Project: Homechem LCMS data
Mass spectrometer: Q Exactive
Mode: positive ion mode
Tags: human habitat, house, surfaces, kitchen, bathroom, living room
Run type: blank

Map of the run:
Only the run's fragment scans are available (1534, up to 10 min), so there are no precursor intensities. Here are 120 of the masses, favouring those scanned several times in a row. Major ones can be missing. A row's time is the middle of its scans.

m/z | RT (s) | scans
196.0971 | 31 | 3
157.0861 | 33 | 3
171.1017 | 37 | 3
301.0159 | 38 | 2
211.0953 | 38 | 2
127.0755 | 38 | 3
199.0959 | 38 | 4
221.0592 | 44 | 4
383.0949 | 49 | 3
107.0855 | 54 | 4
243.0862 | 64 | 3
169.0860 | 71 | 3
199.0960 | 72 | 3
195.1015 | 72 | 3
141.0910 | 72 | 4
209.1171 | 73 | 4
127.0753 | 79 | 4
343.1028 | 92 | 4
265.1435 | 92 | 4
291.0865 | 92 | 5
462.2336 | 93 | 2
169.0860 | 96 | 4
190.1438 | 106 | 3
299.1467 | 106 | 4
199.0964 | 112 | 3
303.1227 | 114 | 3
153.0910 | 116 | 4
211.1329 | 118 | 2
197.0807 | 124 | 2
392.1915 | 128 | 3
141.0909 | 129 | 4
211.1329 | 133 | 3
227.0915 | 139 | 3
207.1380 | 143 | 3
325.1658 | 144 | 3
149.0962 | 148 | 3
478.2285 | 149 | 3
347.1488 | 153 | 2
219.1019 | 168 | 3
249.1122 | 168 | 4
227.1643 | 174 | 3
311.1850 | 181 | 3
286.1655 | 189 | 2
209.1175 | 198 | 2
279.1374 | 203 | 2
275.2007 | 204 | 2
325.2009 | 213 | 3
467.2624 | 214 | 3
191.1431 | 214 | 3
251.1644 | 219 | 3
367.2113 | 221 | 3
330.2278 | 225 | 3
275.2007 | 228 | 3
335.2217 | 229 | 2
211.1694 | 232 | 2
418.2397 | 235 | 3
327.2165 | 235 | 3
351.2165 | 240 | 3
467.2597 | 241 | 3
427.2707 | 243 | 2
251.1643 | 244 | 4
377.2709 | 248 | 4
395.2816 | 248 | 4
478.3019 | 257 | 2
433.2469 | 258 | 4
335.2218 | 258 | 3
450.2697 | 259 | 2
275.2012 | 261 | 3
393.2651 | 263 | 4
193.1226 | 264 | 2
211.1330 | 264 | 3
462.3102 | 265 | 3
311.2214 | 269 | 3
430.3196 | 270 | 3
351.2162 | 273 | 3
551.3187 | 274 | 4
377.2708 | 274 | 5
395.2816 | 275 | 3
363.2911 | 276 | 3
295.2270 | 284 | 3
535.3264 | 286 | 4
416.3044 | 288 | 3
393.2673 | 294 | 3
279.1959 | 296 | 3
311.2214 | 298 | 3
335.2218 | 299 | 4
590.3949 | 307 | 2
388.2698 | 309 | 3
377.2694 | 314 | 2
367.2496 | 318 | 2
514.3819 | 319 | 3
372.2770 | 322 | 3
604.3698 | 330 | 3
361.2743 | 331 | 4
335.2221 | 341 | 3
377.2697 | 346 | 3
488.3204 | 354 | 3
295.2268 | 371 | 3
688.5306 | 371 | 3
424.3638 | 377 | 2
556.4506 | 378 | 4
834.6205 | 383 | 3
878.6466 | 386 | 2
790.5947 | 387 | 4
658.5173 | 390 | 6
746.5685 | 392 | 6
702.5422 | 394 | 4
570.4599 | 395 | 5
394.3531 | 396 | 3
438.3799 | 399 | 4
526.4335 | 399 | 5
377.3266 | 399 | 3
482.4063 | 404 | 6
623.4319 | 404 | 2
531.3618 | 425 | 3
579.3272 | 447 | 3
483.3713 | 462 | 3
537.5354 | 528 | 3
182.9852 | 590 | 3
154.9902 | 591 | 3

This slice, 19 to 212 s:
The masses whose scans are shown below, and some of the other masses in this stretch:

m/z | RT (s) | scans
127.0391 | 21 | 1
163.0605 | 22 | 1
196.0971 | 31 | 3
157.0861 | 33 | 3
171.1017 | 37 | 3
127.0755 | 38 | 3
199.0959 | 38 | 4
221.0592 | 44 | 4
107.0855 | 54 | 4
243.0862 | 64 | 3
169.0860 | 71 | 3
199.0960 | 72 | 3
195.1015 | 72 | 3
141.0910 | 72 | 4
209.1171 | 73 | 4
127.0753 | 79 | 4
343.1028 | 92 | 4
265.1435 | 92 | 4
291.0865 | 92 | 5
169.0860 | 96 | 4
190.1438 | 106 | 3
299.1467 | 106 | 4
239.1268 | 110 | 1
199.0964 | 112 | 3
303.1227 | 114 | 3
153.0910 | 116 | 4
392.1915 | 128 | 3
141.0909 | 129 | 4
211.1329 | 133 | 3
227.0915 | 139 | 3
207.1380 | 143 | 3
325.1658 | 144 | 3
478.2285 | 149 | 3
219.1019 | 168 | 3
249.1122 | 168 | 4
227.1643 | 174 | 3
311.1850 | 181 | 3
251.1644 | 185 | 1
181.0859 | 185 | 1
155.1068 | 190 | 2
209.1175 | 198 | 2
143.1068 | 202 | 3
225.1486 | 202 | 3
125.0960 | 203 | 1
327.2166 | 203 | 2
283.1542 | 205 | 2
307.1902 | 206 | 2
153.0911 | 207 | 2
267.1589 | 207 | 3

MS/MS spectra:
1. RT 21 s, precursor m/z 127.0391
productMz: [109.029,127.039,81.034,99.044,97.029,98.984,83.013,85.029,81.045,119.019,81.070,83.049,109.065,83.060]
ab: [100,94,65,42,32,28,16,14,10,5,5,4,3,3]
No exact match. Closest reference: 3,4-dihydroxyphenylglycol, OCC(O)c1ccc(O)c(O)c1 ([M+H-H2O]+ 153.0546), shifted by -26.0157 (-C2H2). Ion formula C6H7O3+. Treat the relationship as a lead only.
Peaks:
  m/z 81.034 C5H5O+
  m/z 83.013 C4H3O2+
  m/z 83.049 C5H7O+
  m/z 85.029 C4H5O2+
  m/z 97.029 C5H5O2+
  m/z 99.044 C5H7O2+
  m/z 109.029 C6H5O2+
  m/z 127.039 precursor

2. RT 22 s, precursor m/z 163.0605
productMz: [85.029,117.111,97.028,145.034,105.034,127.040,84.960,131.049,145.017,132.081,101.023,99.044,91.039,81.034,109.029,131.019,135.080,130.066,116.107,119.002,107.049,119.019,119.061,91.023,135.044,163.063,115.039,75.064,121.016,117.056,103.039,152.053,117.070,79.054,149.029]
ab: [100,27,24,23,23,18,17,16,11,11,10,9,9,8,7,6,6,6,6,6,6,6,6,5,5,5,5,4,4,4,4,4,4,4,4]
Ion formula C6H11O5+; adduct and structure open.
Peaks:
  m/z 81.034 C5H5O+
  m/z 85.029 C4H5O2+
  m/z 91.039 C3H7O3+
  m/z 97.028 C5H5O2+
  m/z 99.044 C5H7O2+
  m/z 101.023 C4H5O3+
  m/z 109.029 C6H5O2+
  m/z 115.039 C5H7O3+
  m/z 127.040 C6H7O3+

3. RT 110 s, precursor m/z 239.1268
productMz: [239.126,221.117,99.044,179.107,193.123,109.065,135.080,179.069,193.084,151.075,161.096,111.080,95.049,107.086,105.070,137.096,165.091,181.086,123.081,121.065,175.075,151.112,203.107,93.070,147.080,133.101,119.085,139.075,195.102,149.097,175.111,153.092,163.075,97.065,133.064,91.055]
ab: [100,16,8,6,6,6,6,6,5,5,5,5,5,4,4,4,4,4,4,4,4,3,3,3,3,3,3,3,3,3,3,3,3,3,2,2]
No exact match. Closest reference: artemisinin, CC1CCC2C(C)C(=O)OC3OC4(C)CCC1C32OO4 ([M+H-H2O]+ 265.1434), shifted by -26.0157 (-C2H2). Ion formula C13H19O4+. The formula is firmer than the structure.
Peaks:
  m/z 93.070 C7H9+
  m/z 95.049 C6H7O+
  m/z 97.065 C6H9O+
  m/z 99.044 C5H7O2+
  m/z 105.070 C8H9+
  m/z 107.086 C8H11+
  m/z 109.065 C7H9O+
  m/z 119.085 C9H11+
  m/z 121.065 C8H9O+
  m/z 133.064 C9H9O+
  m/z 137.096 C9H13O+
  m/z 139.075 C8H11O2+
  m/z 147.080 C10H11O+
  m/z 149.097 C10H13O+
  m/z 151.075 C9H11O2+
  m/z 151.112 C10H15O+
  m/z 153.092 C9H13O2+
  m/z 161.096 C11H13O+
  m/z 163.075 C10H11O2+
  m/z 165.091 C10H13O2+
  m/z 175.111 C12H15O+
  m/z 179.107 C11H15O2+
  m/z 181.086 C10H13O3+
  m/z 193.123 C12H17O2+
  m/z 203.107 C13H15O2+
  m/z 221.117 C13H17O3+
  m/z 239.126 precursor

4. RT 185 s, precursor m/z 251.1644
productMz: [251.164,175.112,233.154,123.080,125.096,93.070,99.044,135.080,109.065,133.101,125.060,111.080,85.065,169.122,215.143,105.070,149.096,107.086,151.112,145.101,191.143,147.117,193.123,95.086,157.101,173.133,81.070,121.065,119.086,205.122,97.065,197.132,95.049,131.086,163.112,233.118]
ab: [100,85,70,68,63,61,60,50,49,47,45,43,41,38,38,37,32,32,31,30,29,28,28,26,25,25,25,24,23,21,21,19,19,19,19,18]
Ion C15H23O3+, likely [M+H]+ of C15H22O3; structure open.
Peaks:
  m/z 81.070 C6H9+
  m/z 85.065 C5H9O+
  m/z 93.070 C7H9+
  m/z 95.049 C6H7O+
  m/z 95.086 C7H11+
  m/z 97.065 C6H9O+
  m/z 99.044 C5H7O2+
  m/z 105.070 C8H9+
  m/z 107.086 C8H11+
  m/z 109.065 C7H9O+
  m/z 111.080 C7H11O+
  m/z 119.086 C9H11+
  m/z 121.065 C8H9O+
  m/z 125.060 C7H9O2+
  m/z 131.086 C10H11+
  m/z 145.101 C11H13+
  m/z 147.117 C11H15+
  m/z 149.096 C10H13O+
  m/z 151.112 C10H15O+
  m/z 157.101 C12H13+
  m/z 163.112 C11H15O+
  m/z 169.122 C10H17O2+
  m/z 173.133 C13H17+
  m/z 175.112 C12H15O+
  m/z 191.143 C13H19O+
  m/z 193.123 C12H17O2+
  m/z 197.132 C15H17+
  m/z 205.122 C13H17O2+
  m/z 215.143 C15H19O+
  m/z 233.154 C15H21O2+
  m/z 251.164 precursor

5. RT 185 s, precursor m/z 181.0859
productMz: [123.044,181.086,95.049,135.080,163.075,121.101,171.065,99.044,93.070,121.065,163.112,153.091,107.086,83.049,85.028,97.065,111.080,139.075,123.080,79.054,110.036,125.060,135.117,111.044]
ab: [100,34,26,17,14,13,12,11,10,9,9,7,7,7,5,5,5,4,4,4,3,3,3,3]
Ion formula C10H13O3+; adduct and structure open.
Peaks:
  m/z 83.049 C5H7O+
  m/z 85.028 C4H5O2+
  m/z 93.070 C7H9+
  m/z 95.049 C6H7O+
  m/z 97.065 C6H9O+
  m/z 99.044 C5H7O2+
  m/z 107.086 C8H11+
  m/z 111.080 C7H11O+
  m/z 121.065 C8H9O+
  m/z 123.044 C7H7O2+
  m/z 139.075 C8H11O2+
  m/z 153.091 C9H13O2+
  m/z 163.075 C10H11O2+
  m/z 181.086 precursor

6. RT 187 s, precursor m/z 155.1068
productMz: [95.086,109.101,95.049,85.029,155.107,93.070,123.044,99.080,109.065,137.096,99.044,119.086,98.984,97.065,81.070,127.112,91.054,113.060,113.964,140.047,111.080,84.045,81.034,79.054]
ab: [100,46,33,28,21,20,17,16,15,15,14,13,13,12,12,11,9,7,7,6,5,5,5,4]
Ion formula C9H15O2+; adduct and structure open.
Peaks:
  m/z 81.034 C5H5O+
  m/z 81.070 C6H9+
  m/z 85.029 C4H5O2+
  m/z 91.054 C7H7+
  m/z 93.070 C7H9+
  m/z 95.049 C6H7O+
  m/z 95.086 C7H11+
  m/z 97.065 C6H9O+
  m/z 99.044 C5H7O2+
  m/z 99.080 C6H11O+
  m/z 109.065 C7H9O+
  m/z 109.101 C8H13+
  m/z 111.080 C7H11O+
  m/z 113.060 C6H9O2+
  m/z 119.086 C9H11+
  m/z 127.112 C8H15O+
  m/z 137.096 C9H13O+
  m/z 155.107 precursor

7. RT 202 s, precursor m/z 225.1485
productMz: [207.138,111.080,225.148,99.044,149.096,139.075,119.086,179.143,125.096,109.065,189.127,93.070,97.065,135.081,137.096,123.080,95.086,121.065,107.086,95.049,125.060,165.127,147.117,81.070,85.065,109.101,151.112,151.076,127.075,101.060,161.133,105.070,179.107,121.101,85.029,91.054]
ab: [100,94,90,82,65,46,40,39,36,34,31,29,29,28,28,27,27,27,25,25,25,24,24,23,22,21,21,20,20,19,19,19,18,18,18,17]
Ion C13H21O3+, likely [M+H]+ of C13H20O3; structure open.
Peaks:
  m/z 81.070 C6H9+
  m/z 85.029 C4H5O2+
  m/z 85.065 C5H9O+
  m/z 91.054 C7H7+
  m/z 93.070 C7H9+
  m/z 95.049 C6H7O+
  m/z 95.086 C7H11+
  m/z 97.065 C6H9O+
  m/z 99.044 C5H7O2+
  m/z 101.060 C5H9O2+
  m/z 105.070 C8H9+
  m/z 107.086 C8H11+
  m/z 109.065 C7H9O+
  m/z 109.101 C8H13+
  m/z 111.080 C7H11O+
  m/z 119.086 C9H11+
  m/z 121.065 C8H9O+
  m/z 125.060 C7H9O2+
  m/z 127.075 C7H11O2+
  m/z 137.096 C9H13O+
  m/z 139.075 C8H11O2+
  m/z 147.117 C11H15+
  m/z 149.096 C10H13O+
  m/z 151.076 C9H11O2+
  m/z 151.112 C10H15O+
  m/z 161.133 C12H17+
  m/z 165.127 C11H17O+
  m/z 179.107 C11H15O2+
  m/z 179.143 C12H19O+
  m/z 189.127 C13H17O+
  m/z 207.138 C13H19O2+
  m/z 225.148 precursor

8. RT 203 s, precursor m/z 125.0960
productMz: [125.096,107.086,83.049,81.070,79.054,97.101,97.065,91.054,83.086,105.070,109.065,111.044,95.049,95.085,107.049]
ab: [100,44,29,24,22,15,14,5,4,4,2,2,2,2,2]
Ion formula C8H13O+; adduct and structure open. Class: Organooxygen compounds.
Peaks:
  m/z 79.054 C6H7+
  m/z 81.070 C6H9+
  m/z 83.049 C5H7O+
  m/z 83.086 C6H11+
  m/z 91.054 C7H7+
  m/z 97.065 C6H9O+
  m/z 97.101 C7H13+
  m/z 107.086 C8H11+
  m/z 109.065 C7H9O+

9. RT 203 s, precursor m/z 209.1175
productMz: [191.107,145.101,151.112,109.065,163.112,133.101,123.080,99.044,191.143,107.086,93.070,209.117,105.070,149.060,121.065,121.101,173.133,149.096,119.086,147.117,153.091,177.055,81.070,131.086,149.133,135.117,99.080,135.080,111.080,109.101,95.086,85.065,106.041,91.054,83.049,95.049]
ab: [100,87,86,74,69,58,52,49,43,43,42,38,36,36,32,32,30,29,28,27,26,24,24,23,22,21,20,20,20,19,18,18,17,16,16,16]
Ion formula C12H17O3+; adduct and structure open.
Peaks:
  m/z 81.070 C6H9+
  m/z 83.049 C5H7O+
  m/z 85.065 C5H9O+
  m/z 91.054 C7H7+
  m/z 93.070 C7H9+
  m/z 95.049 C6H7O+
  m/z 95.086 C7H11+
  m/z 99.044 C5H7O2+
  m/z 99.080 C6H11O+
  m/z 105.070 C8H9+
  m/z 106.041 C7H6O+•
  m/z 107.086 C8H11+
  m/z 109.065 C7H9O+
  m/z 109.101 C8H13+
  m/z 111.080 C7H11O+
  m/z 119.086 C9H11+
  m/z 121.065 C8H9O+
  m/z 131.086 C10H11+
  m/z 135.117 C10H15+
  m/z 145.101 C11H13+
  m/z 147.117 C11H15+
  m/z 149.060 C9H9O2+
  m/z 149.096 C10H13O+
  m/z 151.112 C10H15O+
  m/z 153.091 C9H13O2+
  m/z 163.112 C11H15O+
  m/z 191.107 C12H15O2+
  m/z 209.117 precursor

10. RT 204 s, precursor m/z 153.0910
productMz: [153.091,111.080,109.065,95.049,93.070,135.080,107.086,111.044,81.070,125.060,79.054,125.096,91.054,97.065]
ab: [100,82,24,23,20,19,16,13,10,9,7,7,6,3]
Ion formula C9H13O2+; adduct and structure open. May be an in-source fragment.
Peaks:
  m/z 79.054 C6H7+
  m/z 81.070 C6H9+
  m/z 91.054 C7H7+
  m/z 93.070 C7H9+
  m/z 95.049 C6H7O+
  m/z 107.086 C8H11+
  m/z 109.065 C7H9O+
  m/z 111.044 C6H7O2+
  m/z 111.080 C7H11O+
  m/z 125.060 C7H9O2+
  m/z 153.091 precursor

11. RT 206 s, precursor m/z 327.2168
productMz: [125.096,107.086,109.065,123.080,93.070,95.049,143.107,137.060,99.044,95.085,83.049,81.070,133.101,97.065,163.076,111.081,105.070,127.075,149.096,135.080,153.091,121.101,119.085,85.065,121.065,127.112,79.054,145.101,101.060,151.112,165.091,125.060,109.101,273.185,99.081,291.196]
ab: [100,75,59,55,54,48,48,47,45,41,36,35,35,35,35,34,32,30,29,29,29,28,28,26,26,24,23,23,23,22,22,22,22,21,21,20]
Ion C18H31O5+, likely [M+H]+ of C18H30O5; structure open.
Peaks:
  m/z 79.054 C6H7+
  m/z 81.070 C6H9+
  m/z 83.049 C5H7O+
  m/z 85.065 C5H9O+
  m/z 93.070 C7H9+
  m/z 95.049 C6H7O+
  m/z 95.085 C7H11+
  m/z 97.065 C6H9O+
  m/z 99.044 C5H7O2+
  m/z 99.081 C6H11O+
  m/z 101.060 C5H9O2+
  m/z 105.070 C8H9+
  m/z 107.086 C8H11+
  m/z 109.065 C7H9O+
  m/z 109.101 C8H13+
  m/z 111.081 C7H11O+
  m/z 119.085 C9H11+
  m/z 121.065 C8H9O+
  m/z 125.060 C7H9O2+
  m/z 127.075 C7H11O2+
  m/z 127.112 C8H15O+
  m/z 137.060 C8H9O2+
  m/z 143.107 C8H15O2+
  m/z 145.101 C11H13+
  m/z 149.096 C10H13O+
  m/z 151.112 C10H15O+
  m/z 153.091 C9H13O2+
  m/z 163.076 C10H11O2+
  m/z 165.091 C10H13O2+
  m/z 273.185 C18H25O2+
  m/z 291.196 C18H27O3+

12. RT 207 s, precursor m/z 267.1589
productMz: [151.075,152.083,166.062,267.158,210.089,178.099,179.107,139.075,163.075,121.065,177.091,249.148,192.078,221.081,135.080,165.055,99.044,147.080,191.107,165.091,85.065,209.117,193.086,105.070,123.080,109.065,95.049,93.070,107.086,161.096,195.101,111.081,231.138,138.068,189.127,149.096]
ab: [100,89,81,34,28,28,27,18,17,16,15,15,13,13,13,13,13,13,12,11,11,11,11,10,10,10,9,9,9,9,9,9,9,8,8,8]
Ion formula C15H23O4+; adduct and structure open.
Peaks:
  m/z 85.065 C5H9O+
  m/z 93.070 C7H9+
  m/z 95.049 C6H7O+
  m/z 99.044 C5H7O2+
  m/z 105.070 C8H9+
  m/z 107.086 C8H11+
  m/z 109.065 C7H9O+
  m/z 111.081 C7H11O+
  m/z 121.065 C8H9O+
  m/z 139.075 C8H11O2+
  m/z 147.080 C10H11O+
  m/z 149.096 C10H13O+
  m/z 151.075 C9H11O2+
  m/z 152.083 C9H12O2+•
  m/z 161.096 C11H13O+
  m/z 163.075 C10H11O2+
  m/z 165.055 C9H9O3+
  m/z 165.091 C10H13O2+
  m/z 166.062 C9H10O3+•
  m/z 177.091 C11H13O2+
  m/z 178.099 C11H14O2+•
  m/z 179.107 C11H15O2+
  m/z 189.127 C13H17O+
  m/z 191.107 C12H15O2+
  m/z 192.078 C11H12O3+•
  m/z 193.086 C11H13O3+
  m/z 195.101 C11H15O3+
  m/z 209.117 C12H17O3+
  m/z 210.089 C11H14O4+•
  m/z 231.138 C15H19O2+
  m/z 249.148 C15H21O3+
  m/z 267.158 precursor

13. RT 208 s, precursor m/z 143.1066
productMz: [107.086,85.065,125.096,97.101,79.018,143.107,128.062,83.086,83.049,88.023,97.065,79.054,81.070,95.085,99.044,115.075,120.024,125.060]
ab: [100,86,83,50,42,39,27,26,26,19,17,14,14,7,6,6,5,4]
Ion formula C8H15O2+; adduct and structure open.
Peaks:
  m/z 79.054 C6H7+
  m/z 81.070 C6H9+
  m/z 83.049 C5H7O+
  m/z 83.086 C6H11+
  m/z 85.065 C5H9O+
  m/z 95.085 C7H11+
  m/z 97.065 C6H9O+
  m/z 97.101 C7H13+
  m/z 99.044 C5H7O2+
  m/z 107.086 C8H11+
  m/z 115.075 C6H11O2+
  m/z 143.107 precursor

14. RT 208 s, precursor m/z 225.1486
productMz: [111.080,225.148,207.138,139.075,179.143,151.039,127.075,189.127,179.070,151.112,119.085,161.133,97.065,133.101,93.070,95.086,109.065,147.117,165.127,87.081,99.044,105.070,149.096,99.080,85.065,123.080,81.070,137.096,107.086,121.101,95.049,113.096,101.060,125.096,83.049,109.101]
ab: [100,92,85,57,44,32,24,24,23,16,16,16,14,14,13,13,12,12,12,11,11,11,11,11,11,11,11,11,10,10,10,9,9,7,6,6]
Ion formula C13H21O3+; adduct and structure open.
Peaks:
  m/z 81.070 C6H9+
  m/z 83.049 C5H7O+
  m/z 85.065 C5H9O+
  m/z 87.081 C5H11O+
  m/z 93.070 C7H9+
  m/z 95.049 C6H7O+
  m/z 95.086 C7H11+
  m/z 97.065 C6H9O+
  m/z 99.044 C5H7O2+
  m/z 99.080 C6H11O+
  m/z 101.060 C5H9O2+
  m/z 105.070 C8H9+
  m/z 107.086 C8H11+
  m/z 109.065 C7H9O+
  m/z 109.101 C8H13+
  m/z 111.080 C7H11O+
  m/z 113.096 C7H13O+
  m/z 119.085 C9H11+
  m/z 127.075 C7H11O2+
  m/z 137.096 C9H13O+
  m/z 139.075 C8H11O2+
  m/z 147.117 C11H15+
  m/z 149.096 C10H13O+
  m/z 151.112 C10H15O+
  m/z 161.133 C12H17+
  m/z 165.127 C11H17O+
  m/z 179.143 C12H19O+
  m/z 189.127 C13H17O+
  m/z 207.138 C13H19O2+
  m/z 225.148 precursor

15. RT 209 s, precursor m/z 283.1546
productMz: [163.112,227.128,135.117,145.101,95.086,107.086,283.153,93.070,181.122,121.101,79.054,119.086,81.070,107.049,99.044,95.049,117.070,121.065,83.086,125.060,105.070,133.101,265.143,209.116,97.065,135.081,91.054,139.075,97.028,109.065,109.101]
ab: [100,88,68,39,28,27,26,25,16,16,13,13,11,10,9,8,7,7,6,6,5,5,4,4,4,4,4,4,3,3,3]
Ion formula C15H23O5+; adduct and structure open.
Peaks:
  m/z 79.054 C6H7+
  m/z 81.070 C6H9+
  m/z 83.086 C6H11+
  m/z 93.070 C7H9+
  m/z 95.049 C6H7O+
  m/z 95.086 C7H11+
  m/z 99.044 C5H7O2+
  m/z 105.070 C8H9+
  m/z 107.049 C7H7O+
  m/z 107.086 C8H11+
  m/z 117.070 C9H9+
  m/z 119.086 C9H11+
  m/z 121.065 C8H9O+
  m/z 125.060 C7H9O2+
  m/z 135.117 C10H15+
  m/z 145.101 C11H13+
  m/z 163.112 C11H15O+
  m/z 181.122 C11H17O2+
  m/z 227.128 C12H19O4+
  m/z 265.143 C15H21O4+
  m/z 283.153 precursor

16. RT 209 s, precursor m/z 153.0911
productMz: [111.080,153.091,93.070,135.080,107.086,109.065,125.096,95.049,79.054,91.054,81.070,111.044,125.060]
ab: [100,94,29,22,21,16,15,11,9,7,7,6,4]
Ion formula C9H13O2+; adduct and structure open.
Peaks:
  m/z 79.054 C6H7+
  m/z 81.070 C6H9+
  m/z 91.054 C7H7+
  m/z 93.070 C7H9+
  m/z 95.049 C6H7O+
  m/z 107.086 C8H11+
  m/z 109.065 C7H9O+
  m/z 111.044 C6H7O2+
  m/z 111.080 C7H11O+
  m/z 125.060 C7H9O2+
  m/z 153.091 precursor

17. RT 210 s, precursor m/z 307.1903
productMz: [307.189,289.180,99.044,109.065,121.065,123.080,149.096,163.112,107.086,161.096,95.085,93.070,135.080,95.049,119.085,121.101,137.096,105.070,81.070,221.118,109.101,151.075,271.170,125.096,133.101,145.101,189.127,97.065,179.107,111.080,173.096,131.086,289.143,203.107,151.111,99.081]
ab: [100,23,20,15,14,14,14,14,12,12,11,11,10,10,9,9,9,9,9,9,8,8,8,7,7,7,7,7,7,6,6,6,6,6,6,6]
Ion formula C18H27O4+; adduct and structure open.
Peaks:
  m/z 81.070 C6H9+
  m/z 93.070 C7H9+
  m/z 95.049 C6H7O+
  m/z 95.085 C7H11+
  m/z 97.065 C6H9O+
  m/z 99.044 C5H7O2+
  m/z 99.081 C6H11O+
  m/z 105.070 C8H9+
  m/z 107.086 C8H11+
  m/z 109.065 C7H9O+
  m/z 109.101 C8H13+
  m/z 111.080 C7H11O+
  m/z 119.085 C9H11+
  m/z 121.065 C8H9O+
  m/z 131.086 C10H11+
  m/z 137.096 C9H13O+
  m/z 145.101 C11H13+
  m/z 149.096 C10H13O+
  m/z 151.075 C9H11O2+
  m/z 151.111 C10H15O+
  m/z 161.096 C11H13O+
  m/z 163.112 C11H15O+
  m/z 173.096 C12H13O+
  m/z 179.107 C11H15O2+
  m/z 189.127 C13H17O+
  m/z 203.107 C13H15O2+
  m/z 221.118 C13H17O3+
  m/z 271.170 C18H23O2+
  m/z 289.180 C18H25O3+
  m/z 307.189 precursor

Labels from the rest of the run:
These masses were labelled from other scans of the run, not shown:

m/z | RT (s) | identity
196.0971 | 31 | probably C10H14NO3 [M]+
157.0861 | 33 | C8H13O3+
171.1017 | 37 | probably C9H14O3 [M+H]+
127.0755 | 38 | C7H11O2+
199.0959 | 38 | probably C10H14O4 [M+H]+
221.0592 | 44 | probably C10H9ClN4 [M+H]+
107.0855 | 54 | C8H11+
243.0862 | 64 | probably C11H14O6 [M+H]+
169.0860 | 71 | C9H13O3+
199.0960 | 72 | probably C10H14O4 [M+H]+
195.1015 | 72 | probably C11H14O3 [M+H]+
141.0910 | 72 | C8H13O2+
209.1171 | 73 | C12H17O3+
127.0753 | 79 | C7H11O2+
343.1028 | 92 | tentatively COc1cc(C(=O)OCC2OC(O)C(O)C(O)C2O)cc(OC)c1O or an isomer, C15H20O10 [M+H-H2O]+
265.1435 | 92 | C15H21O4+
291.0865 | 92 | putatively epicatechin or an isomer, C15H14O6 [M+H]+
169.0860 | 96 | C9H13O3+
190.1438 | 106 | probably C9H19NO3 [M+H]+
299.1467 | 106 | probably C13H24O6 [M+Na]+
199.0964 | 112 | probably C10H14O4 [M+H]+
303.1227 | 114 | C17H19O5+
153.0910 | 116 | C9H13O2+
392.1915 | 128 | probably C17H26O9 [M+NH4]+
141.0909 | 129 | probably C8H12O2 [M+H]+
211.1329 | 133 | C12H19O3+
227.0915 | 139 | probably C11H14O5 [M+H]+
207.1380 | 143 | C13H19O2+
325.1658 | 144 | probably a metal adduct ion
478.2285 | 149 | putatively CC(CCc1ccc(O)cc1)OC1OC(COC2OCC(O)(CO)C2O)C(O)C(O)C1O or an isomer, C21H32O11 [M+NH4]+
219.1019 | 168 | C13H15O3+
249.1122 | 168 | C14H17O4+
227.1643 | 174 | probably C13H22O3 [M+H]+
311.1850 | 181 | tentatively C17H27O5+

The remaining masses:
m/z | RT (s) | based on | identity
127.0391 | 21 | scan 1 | C6H7O3+
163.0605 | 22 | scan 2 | C6H11O5+
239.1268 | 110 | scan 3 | C13H19O4+
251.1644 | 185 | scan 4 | probably C15H22O3 [M+H]+
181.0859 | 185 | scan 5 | C10H13O3+
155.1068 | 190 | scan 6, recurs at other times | C9H15O2+ (perhaps background, or a peak's tail)
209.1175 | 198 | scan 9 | C12H17O3+
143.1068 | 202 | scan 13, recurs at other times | C8H15O2+ (perhaps background, or a peak's tail)
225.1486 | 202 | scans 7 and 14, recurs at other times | probably C13H20O3 [M+H]+ (perhaps background, or a peak's tail)
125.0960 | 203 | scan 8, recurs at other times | C8H13O+ (perhaps background, or a peak's tail)
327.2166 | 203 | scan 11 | probably C18H30O5 [M+H]+
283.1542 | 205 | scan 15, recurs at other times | C15H23O5+ (perhaps background, or a peak's tail)
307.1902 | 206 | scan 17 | C18H27O4+
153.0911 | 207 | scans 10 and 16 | C9H13O2+
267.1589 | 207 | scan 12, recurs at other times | C15H23O4+ (perhaps background, or a peak's tail)